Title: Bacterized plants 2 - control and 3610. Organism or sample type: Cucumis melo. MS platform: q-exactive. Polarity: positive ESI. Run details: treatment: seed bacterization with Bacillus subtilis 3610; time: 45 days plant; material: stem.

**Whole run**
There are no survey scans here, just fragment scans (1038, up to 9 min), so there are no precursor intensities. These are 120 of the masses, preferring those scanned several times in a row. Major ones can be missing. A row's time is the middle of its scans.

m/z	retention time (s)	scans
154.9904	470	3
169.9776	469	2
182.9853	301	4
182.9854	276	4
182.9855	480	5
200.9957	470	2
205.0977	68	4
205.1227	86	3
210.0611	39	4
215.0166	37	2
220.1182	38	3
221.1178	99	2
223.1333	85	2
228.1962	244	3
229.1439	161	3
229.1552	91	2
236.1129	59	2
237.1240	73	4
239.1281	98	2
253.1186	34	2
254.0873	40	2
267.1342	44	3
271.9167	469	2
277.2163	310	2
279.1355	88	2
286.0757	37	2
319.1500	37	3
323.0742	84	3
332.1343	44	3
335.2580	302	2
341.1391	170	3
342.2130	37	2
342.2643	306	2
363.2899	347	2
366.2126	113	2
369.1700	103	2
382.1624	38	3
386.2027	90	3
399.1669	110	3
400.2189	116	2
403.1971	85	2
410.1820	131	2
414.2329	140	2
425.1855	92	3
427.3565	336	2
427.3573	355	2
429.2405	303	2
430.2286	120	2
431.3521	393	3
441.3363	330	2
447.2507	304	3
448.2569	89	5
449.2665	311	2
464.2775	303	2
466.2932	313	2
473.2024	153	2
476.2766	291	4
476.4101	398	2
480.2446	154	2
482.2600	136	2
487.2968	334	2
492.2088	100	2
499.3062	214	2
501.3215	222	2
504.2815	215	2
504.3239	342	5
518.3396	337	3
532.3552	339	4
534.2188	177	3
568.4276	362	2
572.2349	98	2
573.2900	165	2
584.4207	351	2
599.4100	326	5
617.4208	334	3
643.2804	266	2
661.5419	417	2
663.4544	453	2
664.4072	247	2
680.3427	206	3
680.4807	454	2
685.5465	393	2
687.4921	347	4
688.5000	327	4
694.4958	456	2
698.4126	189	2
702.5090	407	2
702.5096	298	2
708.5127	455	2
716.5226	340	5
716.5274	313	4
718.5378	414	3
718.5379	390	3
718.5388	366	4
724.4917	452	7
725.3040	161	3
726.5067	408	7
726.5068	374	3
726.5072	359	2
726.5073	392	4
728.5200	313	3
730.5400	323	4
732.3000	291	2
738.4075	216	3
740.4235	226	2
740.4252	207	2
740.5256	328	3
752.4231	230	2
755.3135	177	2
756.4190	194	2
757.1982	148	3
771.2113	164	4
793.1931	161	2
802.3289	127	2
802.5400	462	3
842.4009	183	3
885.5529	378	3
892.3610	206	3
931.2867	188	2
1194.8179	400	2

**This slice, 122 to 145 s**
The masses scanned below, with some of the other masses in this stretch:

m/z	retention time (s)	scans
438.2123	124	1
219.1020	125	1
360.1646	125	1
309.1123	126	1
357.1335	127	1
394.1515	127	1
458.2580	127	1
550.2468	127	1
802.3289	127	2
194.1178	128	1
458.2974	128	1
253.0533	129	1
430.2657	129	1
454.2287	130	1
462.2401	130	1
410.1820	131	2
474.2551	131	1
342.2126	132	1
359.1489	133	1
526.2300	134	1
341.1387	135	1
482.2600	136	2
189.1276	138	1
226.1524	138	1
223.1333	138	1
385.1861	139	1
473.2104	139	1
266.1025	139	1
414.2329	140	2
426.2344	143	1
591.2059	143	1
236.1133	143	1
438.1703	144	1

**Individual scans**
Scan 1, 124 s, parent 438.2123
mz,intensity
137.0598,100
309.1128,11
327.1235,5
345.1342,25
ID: Ion C22H32NO8+, likely [M+NH4]+ of C22H28O8; structure open.
Peak formulas, by exact mass:
m/z 345.1342 C19H21O6+
m/z 327.1235 C19H19O5+
m/z 309.1128 C19H17O4+
m/z 137.0598 C8H9O2+

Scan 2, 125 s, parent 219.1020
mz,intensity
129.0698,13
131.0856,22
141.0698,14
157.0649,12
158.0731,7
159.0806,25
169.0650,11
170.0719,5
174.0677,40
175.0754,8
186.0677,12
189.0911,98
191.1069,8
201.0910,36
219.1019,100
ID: The ion is C13H15O3+.
Peak formulas, by exact mass:
m/z 219.1019 C13H15O3+ (precursor)
m/z 201.0910 C13H13O2+ (H2O lost)
m/z 191.1069 C12H15O2+ (CO lost)
m/z 189.0911 C12H13O2+ (CH2O lost)
m/z 186.0677 C12H10O2+•
m/z 175.0754 C11H11O2+ (C2H4O lost)
m/z 174.0677 C11H10O2+•
m/z 169.0650 C12H9O+
m/z 159.0806 C11H11O+ (C2H4O2 lost)
m/z 157.0649 C11H9O+ (C2H6O2 lost)
m/z 141.0698 C11H9+ (C2H6O3 lost)
m/z 131.0856 C10H11+ (C3H4O3 lost)
m/z 129.0698 C10H9+ (C3H6O3 lost)

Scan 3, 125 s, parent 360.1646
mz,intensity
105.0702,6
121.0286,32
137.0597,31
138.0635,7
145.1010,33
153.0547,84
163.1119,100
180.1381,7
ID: Ranked ion formulas (unconfirmed): C16H26NO8+ 0.37. Low-mass fragments fit 163.1119 C11H15O+, 153.0547 C8H9O3+, 145.1010 C11H13+, 105.0702 C8H9+.

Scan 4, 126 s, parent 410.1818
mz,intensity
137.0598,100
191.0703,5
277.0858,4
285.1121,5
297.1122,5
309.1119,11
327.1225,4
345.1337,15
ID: Ion C20H28NO8+, likely [M+NH4]+ of C20H24O8; structure open.
Chance of each structure for C20H24O8 [M+NH4]+:
Massoniresinol, COc1cc(CC2(O)COC(c3ccc(O)c(OC)c3)C2(O)CO)ccc1O: 0.09
COc1cc(C2Oc3c(OC)cc(C(O)C(O)CO)cc3C2CO)ccc1O: 0.06
not listed: 0.85
Peak formulas, by exact mass:
m/z 345.1337 C19H21O6+
m/z 327.1225 C19H19O5+
m/z 309.1119 C19H17O4+
m/z 297.1122 C18H17O4+
m/z 285.1121 C17H17O4+
m/z 277.0858 C18H13O3+
m/z 191.0703 C11H11O3+
m/z 137.0598 C8H9O2+

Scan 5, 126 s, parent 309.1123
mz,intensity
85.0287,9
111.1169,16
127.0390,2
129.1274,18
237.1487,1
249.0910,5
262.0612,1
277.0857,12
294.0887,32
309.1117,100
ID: Ion formula probably C19H17O4+.
Peak formulas, by exact mass:
m/z 309.1117 C19H17O4+ (precursor)
m/z 294.0887 C18H14O4+•
m/z 277.0857 C18H13O3+ (CH4O lost)
m/z 249.0910 C17H13O2+ (C2H4O2 lost)
m/z 127.0390 C6H7O3+
m/z 85.0287 C4H5O2+

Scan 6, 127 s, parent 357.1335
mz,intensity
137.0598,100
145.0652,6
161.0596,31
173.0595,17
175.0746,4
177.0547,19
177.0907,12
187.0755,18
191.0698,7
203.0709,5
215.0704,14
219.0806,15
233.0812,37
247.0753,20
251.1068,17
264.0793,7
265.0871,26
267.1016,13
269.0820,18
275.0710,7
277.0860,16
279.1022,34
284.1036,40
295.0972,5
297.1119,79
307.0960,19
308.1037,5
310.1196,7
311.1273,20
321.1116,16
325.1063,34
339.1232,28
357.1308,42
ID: The ion is C20H21O6+.
Peak formulas, by exact mass:
m/z 357.1308 C20H21O6+ (precursor)
m/z 339.1232 C20H19O5+ (H2O lost)
m/z 325.1063 C19H17O5+ (CH4O lost)
m/z 321.1116 C20H17O4+ (2 H2O lost)
m/z 311.1273 C19H19O4+ (CH2O2 lost)
m/z 307.0960 C19H15O4+
m/z 297.1119 C18H17O4+ (C2H4O2 lost)
m/z 295.0972 C18H15O4+ (C2H6O2 lost)
m/z 284.1036 C17H16O4+•
m/z 279.1022 C18H15O3+ (C2H6O3 lost)
m/z 277.0860 C18H13O3+
m/z 275.0710 C18H11O3+
m/z 269.0820 C16H13O4+ (C4H8O2 lost)
m/z 267.1016 C17H15O3+ (C3H6O3 lost)
m/z 265.0871 C17H13O3+ (C3H8O3 lost)
m/z 251.1068 C17H15O2+
m/z 247.0753 C17H11O2+
m/z 233.0812 C13H13O4+
m/z 219.0806 C16H11O+
m/z 215.0704 C13H11O3+
m/z 203.0709 C12H11O3+
m/z 191.0698 C11H11O3+
m/z 187.0755 C12H11O2+
m/z 177.0907 C11H13O2+
m/z 177.0547 C10H9O3+
m/z 175.0746 C11H11O2+
m/z 173.0595 C11H9O2+
m/z 161.0596 C10H9O2+
m/z 145.0652 C10H9O+
m/z 137.0598 C8H9O2+

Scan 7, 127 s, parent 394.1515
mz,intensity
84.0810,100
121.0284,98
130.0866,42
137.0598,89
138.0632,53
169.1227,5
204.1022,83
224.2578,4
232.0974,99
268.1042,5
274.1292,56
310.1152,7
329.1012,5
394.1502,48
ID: Neutral losses: C6H10O5 to 232.0974. Low-mass fragments fit 169.1227 C10H17O2+, 130.0866 C6H12NO2+, 84.0810 C5H10N+. Often a marker: 84.0810 (lysine or pipecolate immonium); isomers are possible.

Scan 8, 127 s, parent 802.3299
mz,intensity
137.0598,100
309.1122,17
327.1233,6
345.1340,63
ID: Elutes with scan 4, and together they fit one molecule, C20H24O8, as [M+NH4]+ there and [2M+NH4]+ here. The ion is then C40H52NO16+.
Chance of each structure for C40H48O16 [M+NH4]+:
COc1cc(C(O)C(CO)Oc2ccc(C(O)C(CO)Oc3ccc(C4Oc5c(OC)cc(C(O)C(O)CO)cc5C4CO)cc3OC)cc2OC)ccc1O (in silico): 0.16
not listed: 0.84
Peak formulas, by exact mass:
m/z 345.1340 C19H21O6+
m/z 327.1233 C19H19O5+
m/z 309.1122 C19H17O4+
m/z 137.0598 C8H9O2+

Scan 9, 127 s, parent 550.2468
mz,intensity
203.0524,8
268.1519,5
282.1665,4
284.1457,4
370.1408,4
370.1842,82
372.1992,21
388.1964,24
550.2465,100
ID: Ion C22H41NNaO13+, likely [M+Na]+ of C22H41NO13; structure open.
Peak formulas, by exact mass:
m/z 550.2465 C22H41NNaO13+ (precursor)
m/z 388.1964 C18H30NO8+
m/z 372.1992 C16H31NNaO7+
m/z 370.1842 C16H29NNaO7+
m/z 268.1519 C12H23NNaO4+
m/z 203.0524 C6H12NaO6+

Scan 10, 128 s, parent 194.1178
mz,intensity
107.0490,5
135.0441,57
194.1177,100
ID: The ion is C11H16NO2+.
Peak formulas, by exact mass:
m/z 194.1177 C11H16NO2+ (precursor)
m/z 135.0441 C8H7O2+ (C3H9N lost)
m/z 107.0490 C7H7O+ (C4H9NO lost)

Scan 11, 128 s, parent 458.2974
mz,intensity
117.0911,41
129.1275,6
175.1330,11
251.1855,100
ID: Ranked ion formulas (unconfirmed): C20H44NO10+ 0.47. Low-mass fragments fit 129.1275 C8H17O+, 117.0911 C6H13O2+.

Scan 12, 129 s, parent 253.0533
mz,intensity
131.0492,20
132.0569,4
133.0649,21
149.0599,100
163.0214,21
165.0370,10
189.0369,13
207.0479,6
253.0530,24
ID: Ion formula probably C12H13O4S+.
Peak formulas, by exact mass:
m/z 253.0530 C12H13O4S+ (precursor)
m/z 207.0479 C11H11O2S+ (CH2O2 lost)
m/z 189.0369 C11H9OS+ (CH2O2 + H2O lost)
m/z 165.0370 C9H9OS+ (C3H4O3 lost)
m/z 163.0214 C9H7OS+ (C3H6O3 lost)
m/z 149.0599 C9H9O2+
m/z 133.0649 C9H9O+
m/z 131.0492 C9H7O+

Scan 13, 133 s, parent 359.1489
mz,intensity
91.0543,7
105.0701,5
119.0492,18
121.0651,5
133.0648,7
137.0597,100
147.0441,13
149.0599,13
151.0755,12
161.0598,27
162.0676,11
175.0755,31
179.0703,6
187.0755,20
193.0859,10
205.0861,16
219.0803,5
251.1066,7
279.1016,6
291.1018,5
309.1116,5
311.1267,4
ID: [M+H-H2O]+ of C20H24O7; best candidate, uncertain: COc1cc(C(O)C(CO)Oc2ccc(C=CCO)cc2OC)ccc1O.
Chance of each structure for C20H24O7 [M+H-H2O]+:
COc1cc(C(O)C(CO)Oc2ccc(C=CCO)cc2OC)ccc1O: 0.59
not listed: 0.41
Peak formulas, by exact mass:
m/z 311.1267 C19H19O4+ (CH4O2 lost)
m/z 309.1116 C19H17O4+
m/z 291.1018 C19H15O3+
m/z 279.1016 C18H15O3+
m/z 251.1066 C17H15O2+
m/z 205.0861 C12H13O3+
m/z 193.0859 C11H13O3+
m/z 187.0755 C12H11O2+
m/z 179.0703 C10H11O3+
m/z 175.0755 C11H11O2+
m/z 162.0676 C10H10O2+•
m/z 161.0598 C10H9O2+
m/z 151.0755 C9H11O2+
m/z 149.0599 C9H9O2+
m/z 147.0441 C9H7O2+
m/z 137.0597 C8H9O2+
m/z 133.0648 C9H9O+
m/z 121.0651 C8H9O+
m/z 119.0492 C8H7O+
m/z 105.0701 C8H9+
m/z 91.0543 C7H7+

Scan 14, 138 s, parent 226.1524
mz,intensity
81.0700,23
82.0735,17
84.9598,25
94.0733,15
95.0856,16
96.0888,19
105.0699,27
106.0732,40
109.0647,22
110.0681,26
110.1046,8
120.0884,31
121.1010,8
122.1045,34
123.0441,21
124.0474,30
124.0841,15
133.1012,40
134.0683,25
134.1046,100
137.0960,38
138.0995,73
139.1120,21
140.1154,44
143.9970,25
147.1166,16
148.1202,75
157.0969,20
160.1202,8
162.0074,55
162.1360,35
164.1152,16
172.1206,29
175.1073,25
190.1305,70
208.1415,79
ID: The ion is C13H21O3+. What was isolated is the M+1 isotope of that ion.

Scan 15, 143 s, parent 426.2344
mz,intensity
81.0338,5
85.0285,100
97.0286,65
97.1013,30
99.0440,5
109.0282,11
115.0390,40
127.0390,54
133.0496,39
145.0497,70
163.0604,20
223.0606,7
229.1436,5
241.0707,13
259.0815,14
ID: Ion C18H36NO10+, likely [M+NH4]+ of C18H32O10; structure open.
Peak formulas, by exact mass:
m/z 229.1436 C12H21O4+
m/z 223.0606 C11H11O5+
m/z 163.0604 C6H11O5+
m/z 145.0497 C6H9O4+
m/z 133.0496 C5H9O4+
m/z 127.0390 C6H7O3+
m/z 115.0390 C5H7O3+
m/z 109.0282 C6H5O2+
m/z 99.0440 C5H7O2+
m/z 97.1013 C7H13+
m/z 97.0286 C5H5O2+
m/z 85.0285 C4H5O2+
m/z 81.0338 C5H5O+

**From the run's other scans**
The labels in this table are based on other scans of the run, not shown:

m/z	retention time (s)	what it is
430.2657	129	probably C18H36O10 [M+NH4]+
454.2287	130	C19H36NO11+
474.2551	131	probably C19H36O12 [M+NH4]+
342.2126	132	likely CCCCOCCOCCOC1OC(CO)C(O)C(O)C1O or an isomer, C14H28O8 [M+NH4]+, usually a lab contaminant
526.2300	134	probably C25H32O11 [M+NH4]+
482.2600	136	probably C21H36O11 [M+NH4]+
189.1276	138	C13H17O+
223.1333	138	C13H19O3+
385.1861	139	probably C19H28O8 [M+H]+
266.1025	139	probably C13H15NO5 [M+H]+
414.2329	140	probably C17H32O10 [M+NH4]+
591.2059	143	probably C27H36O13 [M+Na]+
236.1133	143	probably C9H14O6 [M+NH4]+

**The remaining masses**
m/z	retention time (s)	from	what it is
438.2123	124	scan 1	probably C22H28O8 [M+NH4]+
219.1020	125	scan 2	C13H15O3+
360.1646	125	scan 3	not assigned
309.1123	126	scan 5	tentatively C19H17O4+
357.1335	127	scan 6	C20H21O6+
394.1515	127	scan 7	not assigned
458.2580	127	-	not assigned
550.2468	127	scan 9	probably C22H41NO13 [M+Na]+
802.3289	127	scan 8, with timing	probably [2M+NH4]+ of the molecule that gives 410.1820 (C20H24O8)
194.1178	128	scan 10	C11H16NO2+
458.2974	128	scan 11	not assigned
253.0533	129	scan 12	tentatively C12H13O4S+
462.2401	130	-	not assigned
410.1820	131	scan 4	probably C20H24O8 [M+NH4]+
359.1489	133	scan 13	tentatively COc1cc(C(O)C(CO)Oc2ccc(C=CCO)cc2OC)ccc1O, C20H24O7 [M+H-H2O]+
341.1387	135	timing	probably [M+H-2H2O]+ of the molecule that gives 359.1489 (tentatively COc1cc(C(O)C(CO)Oc2ccc(C=CCO)cc2OC)ccc1O)
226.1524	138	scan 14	perhaps an isotope peak of C13H21O3+
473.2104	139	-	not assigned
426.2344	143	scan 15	probably C18H32O10 [M+NH4]+
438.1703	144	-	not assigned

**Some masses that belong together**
- At 131 s, 2 masses probably come from one molecule, C20H24O8: 410.1820 [M+NH4]+ and 802.3289 [2M+NH4]+.
- At 133 s, 2 masses probably come from one molecule, tentatively COc1cc(C(O)C(CO)Oc2ccc(C=CCO)cc2OC)ccc1O (C20H24O7): 359.1489 [M+H-H2O]+ and 341.1387 [M+H-2H2O]+.